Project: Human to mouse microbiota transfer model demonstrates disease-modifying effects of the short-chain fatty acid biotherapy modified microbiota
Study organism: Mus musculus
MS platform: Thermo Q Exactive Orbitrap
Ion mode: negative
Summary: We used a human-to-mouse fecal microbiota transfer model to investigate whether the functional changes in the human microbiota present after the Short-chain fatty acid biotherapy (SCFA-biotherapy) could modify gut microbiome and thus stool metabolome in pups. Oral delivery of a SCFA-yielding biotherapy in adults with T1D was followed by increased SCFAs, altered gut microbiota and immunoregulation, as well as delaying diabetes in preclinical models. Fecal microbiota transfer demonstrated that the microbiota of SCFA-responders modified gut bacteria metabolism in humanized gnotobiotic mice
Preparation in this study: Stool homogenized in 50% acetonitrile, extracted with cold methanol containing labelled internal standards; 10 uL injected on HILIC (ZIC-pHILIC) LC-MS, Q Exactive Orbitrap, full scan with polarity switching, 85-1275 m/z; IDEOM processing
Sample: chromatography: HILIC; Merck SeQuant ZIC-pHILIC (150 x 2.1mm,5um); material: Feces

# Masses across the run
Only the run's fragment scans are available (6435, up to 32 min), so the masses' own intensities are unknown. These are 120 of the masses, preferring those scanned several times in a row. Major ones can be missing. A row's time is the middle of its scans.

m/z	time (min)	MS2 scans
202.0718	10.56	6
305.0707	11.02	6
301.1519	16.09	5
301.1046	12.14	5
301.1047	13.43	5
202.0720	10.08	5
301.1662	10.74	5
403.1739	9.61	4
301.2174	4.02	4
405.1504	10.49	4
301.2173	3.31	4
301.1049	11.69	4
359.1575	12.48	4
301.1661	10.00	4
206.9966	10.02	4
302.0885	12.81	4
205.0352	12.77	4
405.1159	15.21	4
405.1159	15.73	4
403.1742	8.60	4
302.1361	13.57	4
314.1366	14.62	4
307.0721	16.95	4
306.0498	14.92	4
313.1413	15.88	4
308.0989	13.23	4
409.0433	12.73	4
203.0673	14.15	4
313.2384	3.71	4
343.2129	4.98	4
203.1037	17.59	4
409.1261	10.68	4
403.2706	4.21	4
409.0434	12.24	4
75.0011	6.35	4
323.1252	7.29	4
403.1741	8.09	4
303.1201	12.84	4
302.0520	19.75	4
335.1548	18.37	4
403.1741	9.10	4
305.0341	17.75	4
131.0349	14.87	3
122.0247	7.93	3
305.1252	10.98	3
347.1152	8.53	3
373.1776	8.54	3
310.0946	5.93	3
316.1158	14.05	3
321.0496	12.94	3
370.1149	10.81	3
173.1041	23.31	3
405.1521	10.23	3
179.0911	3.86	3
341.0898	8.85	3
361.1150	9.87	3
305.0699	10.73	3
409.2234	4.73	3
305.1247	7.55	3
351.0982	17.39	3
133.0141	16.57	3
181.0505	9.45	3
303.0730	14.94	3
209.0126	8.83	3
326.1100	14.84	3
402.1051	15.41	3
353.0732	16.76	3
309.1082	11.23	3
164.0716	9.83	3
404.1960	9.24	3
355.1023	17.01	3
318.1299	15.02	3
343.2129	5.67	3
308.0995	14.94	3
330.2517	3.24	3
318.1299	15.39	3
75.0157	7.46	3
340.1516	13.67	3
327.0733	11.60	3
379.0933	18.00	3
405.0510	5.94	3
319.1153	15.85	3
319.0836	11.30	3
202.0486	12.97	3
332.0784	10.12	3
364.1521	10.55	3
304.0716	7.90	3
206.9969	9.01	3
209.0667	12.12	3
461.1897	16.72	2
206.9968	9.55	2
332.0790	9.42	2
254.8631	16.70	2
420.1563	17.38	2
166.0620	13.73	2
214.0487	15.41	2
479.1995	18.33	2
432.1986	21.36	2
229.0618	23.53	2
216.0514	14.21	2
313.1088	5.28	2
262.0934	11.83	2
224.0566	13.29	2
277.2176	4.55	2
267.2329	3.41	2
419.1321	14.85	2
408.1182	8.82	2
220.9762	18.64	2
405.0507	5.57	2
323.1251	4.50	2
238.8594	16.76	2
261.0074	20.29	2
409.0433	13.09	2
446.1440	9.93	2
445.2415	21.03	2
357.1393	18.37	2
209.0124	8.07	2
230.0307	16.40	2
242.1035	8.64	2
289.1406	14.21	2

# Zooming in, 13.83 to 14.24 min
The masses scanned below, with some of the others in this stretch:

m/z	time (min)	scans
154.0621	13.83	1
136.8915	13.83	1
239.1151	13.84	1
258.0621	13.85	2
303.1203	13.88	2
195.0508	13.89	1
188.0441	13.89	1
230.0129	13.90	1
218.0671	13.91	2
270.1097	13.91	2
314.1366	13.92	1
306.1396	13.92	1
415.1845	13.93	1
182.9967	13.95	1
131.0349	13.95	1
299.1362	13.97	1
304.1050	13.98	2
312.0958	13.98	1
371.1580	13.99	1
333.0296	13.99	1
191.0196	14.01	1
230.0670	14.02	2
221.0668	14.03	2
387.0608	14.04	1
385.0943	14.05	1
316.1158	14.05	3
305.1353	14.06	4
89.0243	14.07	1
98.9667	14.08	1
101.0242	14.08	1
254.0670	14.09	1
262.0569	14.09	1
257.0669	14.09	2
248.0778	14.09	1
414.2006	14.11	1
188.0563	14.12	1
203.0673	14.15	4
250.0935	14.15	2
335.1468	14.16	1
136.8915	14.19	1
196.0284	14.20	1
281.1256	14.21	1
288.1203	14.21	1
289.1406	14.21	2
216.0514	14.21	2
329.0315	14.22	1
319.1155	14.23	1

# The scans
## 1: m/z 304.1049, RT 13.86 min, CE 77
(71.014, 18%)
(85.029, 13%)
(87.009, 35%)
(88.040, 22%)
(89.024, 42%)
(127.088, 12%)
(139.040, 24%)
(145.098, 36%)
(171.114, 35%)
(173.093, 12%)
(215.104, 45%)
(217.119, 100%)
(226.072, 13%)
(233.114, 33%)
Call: Low-mass fragments fit 173.093 C7H13N2O3-, 171.114 C8H15N2O2-, 145.098 C6H13N2O2-, 139.040 C7H7O3-, 127.088 C6H11N2O-, 89.024 C3H5O3-, 88.040 C3H6NO2-, 87.009 C3H3O3-, 85.029 C4H5O2-, 71.014 C3H3O2-. Possible markers: 89.024 (lactate).

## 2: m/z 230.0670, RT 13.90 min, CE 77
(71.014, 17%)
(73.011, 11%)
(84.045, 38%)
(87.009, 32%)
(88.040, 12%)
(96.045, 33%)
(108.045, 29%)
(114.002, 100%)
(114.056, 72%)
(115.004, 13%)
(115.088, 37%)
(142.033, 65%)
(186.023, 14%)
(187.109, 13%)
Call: Tentative composition C9H12NO6-. The spectrum may be mixed.

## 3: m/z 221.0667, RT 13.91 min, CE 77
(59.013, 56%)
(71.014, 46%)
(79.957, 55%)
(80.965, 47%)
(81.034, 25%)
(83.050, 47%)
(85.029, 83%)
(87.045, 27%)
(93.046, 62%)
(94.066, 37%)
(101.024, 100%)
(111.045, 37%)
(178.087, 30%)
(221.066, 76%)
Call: C8H13O7-; most likely C8H14O7 as [M-H]-. No structure assigned.
Peak formulas, by exact mass: 59.013 C2H3O2- | 71.014 C3H3O2- | 81.034 C5H5O- | 83.050 C5H7O- | 85.029 C4H5O2- | 87.045 C4H7O2- | 101.024 C4H5O3- | 111.045 C6H7O2- | 221.066 C8H13O7- (precursor)

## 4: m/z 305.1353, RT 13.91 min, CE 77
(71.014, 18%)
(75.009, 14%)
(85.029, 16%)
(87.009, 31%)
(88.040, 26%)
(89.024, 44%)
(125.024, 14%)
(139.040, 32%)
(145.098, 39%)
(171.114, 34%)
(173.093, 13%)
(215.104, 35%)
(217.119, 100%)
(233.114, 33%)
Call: C12H21N2O7-; most likely C12H22N2O7 as [M-H]-. No structure assigned.
Peak formulas, by exact mass: 71.014 C3H3O2- | 75.009 C2H3O3- | 85.029 C4H5O2- | 87.009 C3H3O3- | 88.040 C3H6NO2- | 89.024 C3H5O3- | 125.024 C6H5O3- | 139.040 C7H7O3- | 145.098 C6H13N2O2- | 171.114 C8H15N2O2- | 173.093 C7H13N2O3- | 215.104 C9H15N2O4- | 217.119 C9H17N2O4- | 233.114 C9H17N2O5-

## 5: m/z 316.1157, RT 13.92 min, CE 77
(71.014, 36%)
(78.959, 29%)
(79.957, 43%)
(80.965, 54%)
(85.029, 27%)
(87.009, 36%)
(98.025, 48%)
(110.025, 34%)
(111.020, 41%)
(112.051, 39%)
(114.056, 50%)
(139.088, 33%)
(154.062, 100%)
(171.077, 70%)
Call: Tentative composition C10H23NO8P-. This scan alone may not settle the call.

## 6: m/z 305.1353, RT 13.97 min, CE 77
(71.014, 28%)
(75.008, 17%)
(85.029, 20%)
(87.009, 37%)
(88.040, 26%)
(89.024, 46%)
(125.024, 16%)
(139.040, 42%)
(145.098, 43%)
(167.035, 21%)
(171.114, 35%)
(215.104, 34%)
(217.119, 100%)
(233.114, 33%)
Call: C12H21N2O7-; most likely C12H22N2O7 as [M-H]-. No structure assigned.
Peak formulas, by exact mass: 71.014 C3H3O2- | 75.008 C2H3O3- | 85.029 C4H5O2- | 87.009 C3H3O3- | 88.040 C3H6NO2- | 89.024 C3H5O3- | 125.024 C6H5O3- | 139.040 C7H7O3- | 145.098 C6H13N2O2- | 167.035 C8H7O4- | 171.114 C8H15N2O2- | 215.104 C9H15N2O4- | 217.119 C9H17N2O4- | 233.114 C9H17N2O5-

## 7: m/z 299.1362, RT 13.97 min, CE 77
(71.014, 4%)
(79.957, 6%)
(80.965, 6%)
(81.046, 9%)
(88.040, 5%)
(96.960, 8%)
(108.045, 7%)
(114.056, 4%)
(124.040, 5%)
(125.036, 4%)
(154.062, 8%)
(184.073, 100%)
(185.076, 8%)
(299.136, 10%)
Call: Tentative composition C12H19N4O5-.
Peak formulas, by exact mass: 71.014 C3H3O2- | 81.046 C4H5N2- | 88.040 C3H6NO2- | 108.045 C6H6NO- | 114.056 C5H8NO2- | 124.040 C6H6NO2- | 154.062 C6H8N3O2- | 184.073 C7H10N3O3- | 299.136 C12H19N4O5- (precursor)
Possible structures for C12H20N4O5 [M-H]- (probability): Gln-Gly-Pro, NC(=O)CCC(N)C(=O)NCC(=O)N1CCCC1C(=O)O, p=0.10 | Gly-Gln-Pro, NCC(=O)NC(CCC(N)=O)C(=O)N1CCCC1C(=O)O, p=0.06 | CC(NC(=O)CN)C(=O)NCC(=O)N1CCCC1C(=O)O (in silico), p=0.05 | CC(N)C(=O)NCC(=O)NCC(=O)N1CCCC1C(=O)O (in silico), p=0.03 | not listed, p=0.76

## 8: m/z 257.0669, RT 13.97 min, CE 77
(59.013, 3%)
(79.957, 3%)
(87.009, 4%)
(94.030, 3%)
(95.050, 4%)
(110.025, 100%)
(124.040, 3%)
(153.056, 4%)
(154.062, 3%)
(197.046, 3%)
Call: Tentative formulas, best first: C12H9N4O3- 0.10. Low-mass fragments fit 110.025 C5H4NO2-.

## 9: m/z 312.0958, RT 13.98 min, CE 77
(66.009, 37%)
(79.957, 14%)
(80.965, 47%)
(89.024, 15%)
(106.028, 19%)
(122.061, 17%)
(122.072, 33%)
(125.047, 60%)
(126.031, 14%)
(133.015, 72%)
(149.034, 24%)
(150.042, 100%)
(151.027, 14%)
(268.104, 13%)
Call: C11H14N5O6-; most likely C11H15N5O6 as [M-H]-. No structure assigned.
Peak formulas, by exact mass: 89.024 C3H5O3- | 106.028 C4H2N4-• | 122.061 C7H8NO- | 122.072 C6H8N3- | 125.047 C4H5N4O- | 126.031 C4H4N3O2- | 149.034 C5H3N5O-• | 150.042 C5H4N5O- | 151.027 C5H3N4O2- | 268.104 C10H14N5O4-

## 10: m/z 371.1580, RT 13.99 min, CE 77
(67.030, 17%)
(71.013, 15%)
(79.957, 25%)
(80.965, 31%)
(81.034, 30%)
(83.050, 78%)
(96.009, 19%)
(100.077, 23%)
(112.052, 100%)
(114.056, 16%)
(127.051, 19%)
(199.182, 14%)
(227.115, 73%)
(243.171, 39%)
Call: Low-mass fragments fit 127.051 C5H7N2O2-, 114.056 C5H8NO2-, 112.052 C4H6N3O-, 100.077 C5H10NO-, 96.009 C4H2NO2-, 83.050 C5H7O-, 81.034 C5H5O-, 71.013 C3H3O2-, 67.030 C3H3N2-. The spectrum may be mixed.

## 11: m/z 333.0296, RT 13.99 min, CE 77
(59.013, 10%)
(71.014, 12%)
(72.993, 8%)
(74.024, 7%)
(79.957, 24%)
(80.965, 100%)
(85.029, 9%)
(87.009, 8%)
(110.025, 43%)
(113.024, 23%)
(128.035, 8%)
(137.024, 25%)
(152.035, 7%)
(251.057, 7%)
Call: Tentative formulas, best first: C13H9N4O5S- 0.80. If right, neutral C13H10N4O5S, [M-H]-. Under C13H9N4O5S-: peaks explained: 251.057 C13H7N4O2-, 152.035 C7H6NO3-, 137.024 C7H5O3-, 113.024 C5H5O3-, 110.025 C5H4NO2-, 87.009 C3H3O3-, 80.965 HO3S-, 72.993 C2HO3-, 71.014 C3H3O2-, 59.013 C2H3O2-.

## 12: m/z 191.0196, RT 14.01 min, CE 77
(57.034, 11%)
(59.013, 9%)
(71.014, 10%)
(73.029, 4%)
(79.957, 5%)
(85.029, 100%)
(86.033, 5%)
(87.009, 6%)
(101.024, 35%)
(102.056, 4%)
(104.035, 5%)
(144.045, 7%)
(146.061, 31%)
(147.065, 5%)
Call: C6H7O7-; most likely C6H8O7 as [M-H]-. No structure assigned.
Peak formulas, by exact mass: 57.034 C3H5O- | 59.013 C2H3O2- | 71.014 C3H3O2- | 73.029 C3H5O2- | 85.029 C4H5O2- | 87.009 C3H3O3- | 101.024 C4H5O3-
Possible structures for C6H8O7 [M-H]- (probability): Citric acid, O=C(O)CC(O)(CC(=O)O)C(=O)O, p=0.04 | 3-hydroxypropane-1,1,3-tricarboxylic acid, O=C(O)C(O)CC(C(=O)O)C(=O)O, p=0.03 | Glucaro-1,4-lactone, O=C1OC(C(O)C(=O)O)C(O)C1O, p=0.03 | not listed, p=0.90

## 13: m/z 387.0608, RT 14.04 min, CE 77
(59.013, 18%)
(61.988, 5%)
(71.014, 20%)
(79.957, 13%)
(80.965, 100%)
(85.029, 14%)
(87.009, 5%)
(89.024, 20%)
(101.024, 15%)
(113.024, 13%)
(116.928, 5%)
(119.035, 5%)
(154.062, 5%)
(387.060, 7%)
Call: C12H19O12S-; most likely C12H20O12S as [M-H]-. No structure assigned.
Peak formulas, by exact mass: 59.013 C2H3O2- | 71.014 C3H3O2- | 80.965 HO3S- | 85.029 C4H5O2- | 87.009 C3H3O3- | 89.024 C3H5O3- | 101.024 C4H5O3- | 113.024 C5H5O3- | 119.035 C4H7O4- | 387.060 C12H19O12S- (precursor)

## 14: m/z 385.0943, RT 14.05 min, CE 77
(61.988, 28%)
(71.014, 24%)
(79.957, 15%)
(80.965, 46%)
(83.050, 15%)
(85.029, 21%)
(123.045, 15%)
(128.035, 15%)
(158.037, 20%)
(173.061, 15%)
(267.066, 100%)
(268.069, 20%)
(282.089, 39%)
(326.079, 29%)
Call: Low-mass fragments fit 128.035 C5H6NO3-, 123.045 C7H7O2-, 85.029 C4H5O2-, 83.050 C5H7O-, 71.014 C3H3O2-.

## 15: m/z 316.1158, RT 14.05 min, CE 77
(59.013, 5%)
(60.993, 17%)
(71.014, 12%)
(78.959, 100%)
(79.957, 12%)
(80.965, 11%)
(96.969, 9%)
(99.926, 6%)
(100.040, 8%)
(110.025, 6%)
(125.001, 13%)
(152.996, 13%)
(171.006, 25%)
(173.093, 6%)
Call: Likely Glycero-3-phosphocholine, C[N+](C)(C)CCOP(=O)([O-])OCC(O)CO or a close isomer (C8H20NO6P, [M+CH3COO]-).
Peak formulas, by exact mass: 59.013 C2H3O2- | 60.993 CHO3- | 71.014 C3H3O2- | 78.959 O3P- | 96.969 H2O4P- | 100.040 C4H6NO2- | 110.025 C5H4NO2- | 125.001 C2H6O4P- | 152.996 C3H6O5P- | 171.006 C3H8O6P-
Possible structures for C8H20NO6P [M+CH3COO]- (probability): Glycero-3-phosphocholine, C[N+](C)(C)CCOP(=O)([O-])OCC(O)CO, p=0.34 | not listed, p=0.66

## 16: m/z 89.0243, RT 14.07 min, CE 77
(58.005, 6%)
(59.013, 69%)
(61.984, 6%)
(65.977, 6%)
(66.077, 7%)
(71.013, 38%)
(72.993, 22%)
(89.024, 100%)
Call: The ion is C3H5O3-. Class: Organooxygen compounds.
Peak formulas, by exact mass: 59.013 C2H3O2- | 71.013 C3H3O2- | 72.993 C2HO3- | 89.024 C3H5O3- (precursor)

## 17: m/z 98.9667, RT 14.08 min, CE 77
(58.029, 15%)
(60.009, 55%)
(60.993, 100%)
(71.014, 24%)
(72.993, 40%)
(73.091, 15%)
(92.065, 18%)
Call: No confident match or formula.

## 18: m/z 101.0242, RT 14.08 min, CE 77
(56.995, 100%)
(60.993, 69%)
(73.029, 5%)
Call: Tentative composition C4H5O3-. May be an in-source fragment. Much of the strong signal is not assigned to this ion. The spectrum may be mixed.

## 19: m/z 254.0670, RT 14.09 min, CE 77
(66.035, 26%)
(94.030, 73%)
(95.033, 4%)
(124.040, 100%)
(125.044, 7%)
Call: C11H12NO6-; most likely C11H13NO6 as [M-H]-. No structure assigned.
Peak formulas, by exact mass: 66.035 C4H4N- | 94.030 C5H4NO- | 124.040 C6H6NO2-
Possible structures for C11H13NO6 [M-H]- (probability): O=Cc1ccc(CO)n1C(CCC(=O)O)C(=O)O (in silico), p=0.19 | 2-(3-hydroxy-2-methyl-4-oxo-1-pyridinyl)pentanedioic acid, Cc1c(O)c(=O)ccn1C(CCC(=O)O)C(=O)O, p=0.03 | not listed, p=0.78

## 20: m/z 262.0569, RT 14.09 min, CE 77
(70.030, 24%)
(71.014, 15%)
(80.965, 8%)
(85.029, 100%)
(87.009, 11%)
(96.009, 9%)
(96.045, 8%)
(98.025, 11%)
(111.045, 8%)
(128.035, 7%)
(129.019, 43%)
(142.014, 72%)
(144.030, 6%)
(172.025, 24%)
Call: The ion is C9H12NO8-.
Peak formulas, by exact mass: 70.030 C3H4NO- | 71.014 C3H3O2- | 85.029 C4H5O2- | 87.009 C3H3O3- | 96.009 C4H2NO2- | 96.045 C5H6NO- | 98.025 C4H4NO2- | 111.045 C6H7O2- | 128.035 C5H6NO3- | 129.019 C5H5O4- | 142.014 C5H4NO4- | 144.030 C5H6NO4- | 172.025 C6H6NO5-

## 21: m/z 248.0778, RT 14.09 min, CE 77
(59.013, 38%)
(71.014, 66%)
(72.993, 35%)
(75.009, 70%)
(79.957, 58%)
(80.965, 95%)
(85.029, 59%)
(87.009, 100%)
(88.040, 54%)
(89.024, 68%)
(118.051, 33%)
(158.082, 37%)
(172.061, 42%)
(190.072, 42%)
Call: Tentative composition C9H14NO7-.
Peak formulas, by exact mass: 59.013 C2H3O2- | 71.014 C3H3O2- | 72.993 C2HO3- | 75.009 C2H3O3- | 85.029 C4H5O2- | 87.009 C3H3O3- | 88.040 C3H6NO2- | 89.024 C3H5O3- | 118.051 C4H8NO3- | 158.082 C7H12NO3- | 172.061 C7H10NO4- | 190.072 C7H12NO5-

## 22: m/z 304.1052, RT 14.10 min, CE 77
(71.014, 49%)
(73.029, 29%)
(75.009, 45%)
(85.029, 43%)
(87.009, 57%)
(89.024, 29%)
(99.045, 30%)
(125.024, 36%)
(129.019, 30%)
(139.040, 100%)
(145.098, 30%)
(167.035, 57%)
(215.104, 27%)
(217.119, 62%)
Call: Low-mass fragments fit 145.098 C6H13N2O2-, 139.040 C7H7O3-, 129.019 C5H5O4-, 125.024 C6H5O3-, 99.045 C5H7O2-, 89.024 C3H5O3-, 87.009 C3H3O3-, 85.029 C4H5O2-, 75.009 C2H3O3-, 73.029 C3H5O2-, 71.014 C3H3O2-. Possible markers: 89.024 (lactate).

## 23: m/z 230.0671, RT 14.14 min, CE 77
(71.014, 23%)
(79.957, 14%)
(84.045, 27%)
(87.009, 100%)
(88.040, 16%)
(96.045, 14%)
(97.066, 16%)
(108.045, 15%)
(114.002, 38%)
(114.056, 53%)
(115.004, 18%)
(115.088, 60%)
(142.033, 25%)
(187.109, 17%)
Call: C9H12NO6-; most likely C9H13NO6 as [M-H]-. No structure assigned. Class: Carboxylic acids and derivatives.
Peak formulas, by exact mass: 71.014 C3H3O2- | 84.045 C4H6NO- | 87.009 C3H3O3- | 88.040 C3H6NO2- | 96.045 C5H6NO- | 97.066 C6H9O- | 108.045 C6H6NO- | 114.056 C5H8NO2-

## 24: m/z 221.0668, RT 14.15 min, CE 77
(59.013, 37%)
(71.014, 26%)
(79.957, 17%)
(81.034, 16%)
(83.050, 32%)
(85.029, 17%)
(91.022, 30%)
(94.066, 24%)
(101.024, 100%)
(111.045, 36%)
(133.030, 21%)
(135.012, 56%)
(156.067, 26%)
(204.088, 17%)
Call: C8H13O7-; most likely C8H14O7 as [M-H]-. No structure assigned.
Peak formulas, by exact mass: 59.013 C2H3O2- | 71.014 C3H3O2- | 81.034 C5H5O- | 83.050 C5H7O- | 85.029 C4H5O2- | 101.024 C4H5O3- | 111.045 C6H7O2-

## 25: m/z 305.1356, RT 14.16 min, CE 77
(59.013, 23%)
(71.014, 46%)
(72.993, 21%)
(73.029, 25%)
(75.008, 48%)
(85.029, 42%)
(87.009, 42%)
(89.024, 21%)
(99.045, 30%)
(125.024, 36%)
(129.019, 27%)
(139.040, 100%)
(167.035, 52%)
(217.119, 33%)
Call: C12H21N2O7-; most likely C12H22N2O7 as [M-H]-. No structure assigned. This scan alone may not settle the call. The spectrum may be mixed.
Peak formulas, by exact mass: 59.013 C2H3O2- | 71.014 C3H3O2- | 72.993 C2HO3- | 73.029 C3H5O2- | 75.008 C2H3O3- | 85.029 C4H5O2- | 87.009 C3H3O3- | 89.024 C3H5O3- | 99.045 C5H7O2- | 125.024 C6H5O3- | 129.019 C5H5O4- | 139.040 C7H7O3- | 167.035 C8H7O4- | 217.119 C9H17N2O4-

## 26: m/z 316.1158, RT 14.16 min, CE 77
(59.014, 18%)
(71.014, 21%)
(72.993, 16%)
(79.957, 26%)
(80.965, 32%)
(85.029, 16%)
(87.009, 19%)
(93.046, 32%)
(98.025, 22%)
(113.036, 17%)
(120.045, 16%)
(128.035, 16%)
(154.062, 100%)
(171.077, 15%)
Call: Tentative composition C10H23NO8P-. This scan alone may not settle the call.

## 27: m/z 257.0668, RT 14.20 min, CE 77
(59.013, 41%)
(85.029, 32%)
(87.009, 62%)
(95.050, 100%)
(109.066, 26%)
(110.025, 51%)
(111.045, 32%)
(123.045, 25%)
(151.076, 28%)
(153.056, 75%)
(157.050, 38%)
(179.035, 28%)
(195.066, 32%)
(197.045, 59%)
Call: The ion is C11H13O7-.
Peak formulas, by exact mass: 59.013 C2H3O2- | 85.029 C4H5O2- | 87.009 C3H3O3- | 95.050 C6H7O- | 109.066 C7H9O- | 111.045 C6H7O2- | 123.045 C7H7O2- | 151.076 C9H11O2- | 153.056 C8H9O3- | 157.050 C7H9O4- | 179.035 C9H7O4- | 195.066 C10H11O4- | 197.045 C9H9O5-

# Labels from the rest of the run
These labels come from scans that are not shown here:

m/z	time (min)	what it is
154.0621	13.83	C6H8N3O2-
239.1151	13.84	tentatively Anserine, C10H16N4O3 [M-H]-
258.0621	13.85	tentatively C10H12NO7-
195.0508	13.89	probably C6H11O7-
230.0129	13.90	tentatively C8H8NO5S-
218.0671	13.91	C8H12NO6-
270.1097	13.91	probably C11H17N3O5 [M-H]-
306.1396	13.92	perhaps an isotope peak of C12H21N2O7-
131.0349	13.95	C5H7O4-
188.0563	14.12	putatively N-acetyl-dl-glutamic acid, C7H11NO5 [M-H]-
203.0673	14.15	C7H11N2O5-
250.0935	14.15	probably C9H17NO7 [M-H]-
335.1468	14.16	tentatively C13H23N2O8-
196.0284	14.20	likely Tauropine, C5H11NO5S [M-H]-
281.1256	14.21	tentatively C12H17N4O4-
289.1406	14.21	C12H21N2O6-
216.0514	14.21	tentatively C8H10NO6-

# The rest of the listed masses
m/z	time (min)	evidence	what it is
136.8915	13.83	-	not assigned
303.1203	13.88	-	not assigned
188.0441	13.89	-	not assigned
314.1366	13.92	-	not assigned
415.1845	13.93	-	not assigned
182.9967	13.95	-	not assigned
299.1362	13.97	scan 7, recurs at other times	tentatively C12H19N4O5- (perhaps background, or a peak's tail)
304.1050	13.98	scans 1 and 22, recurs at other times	not assigned (perhaps background, or a peak's tail)
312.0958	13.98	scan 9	probably C11H15N5O6 [M-H]-
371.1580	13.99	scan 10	not assigned
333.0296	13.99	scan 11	not assigned
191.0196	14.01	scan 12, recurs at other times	probably C6H8O7 [M-H]- (perhaps background, or a peak's tail)
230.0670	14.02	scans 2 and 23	probably C9H13NO6 [M-H]-
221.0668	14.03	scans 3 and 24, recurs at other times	probably C8H14O7 [M-H]- (perhaps background, or a peak's tail)
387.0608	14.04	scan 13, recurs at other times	probably C12H20O12S [M-H]- (perhaps background, or a peak's tail)
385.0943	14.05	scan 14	not assigned
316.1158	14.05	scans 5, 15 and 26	likely Glycero-3-phosphocholine or an isomer, C8H20NO6P [M+CH3COO]-
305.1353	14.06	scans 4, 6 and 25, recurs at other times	probably C12H22N2O7 [M-H]- (perhaps background, or a peak's tail)
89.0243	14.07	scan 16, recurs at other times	C3H5O3- (perhaps background, or a peak's tail)
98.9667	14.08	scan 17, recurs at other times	not assigned (perhaps background, or a peak's tail)
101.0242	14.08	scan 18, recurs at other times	tentatively C4H5O3- (the spectrum may be mixed) (perhaps background, or a peak's tail)
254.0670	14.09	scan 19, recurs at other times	probably C11H13NO6 [M-H]- (perhaps background, or a peak's tail)
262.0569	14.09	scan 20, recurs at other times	C9H12NO8- (perhaps background, or a peak's tail)
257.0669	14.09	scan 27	C11H13O7-
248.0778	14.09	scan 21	tentatively C9H14NO7-
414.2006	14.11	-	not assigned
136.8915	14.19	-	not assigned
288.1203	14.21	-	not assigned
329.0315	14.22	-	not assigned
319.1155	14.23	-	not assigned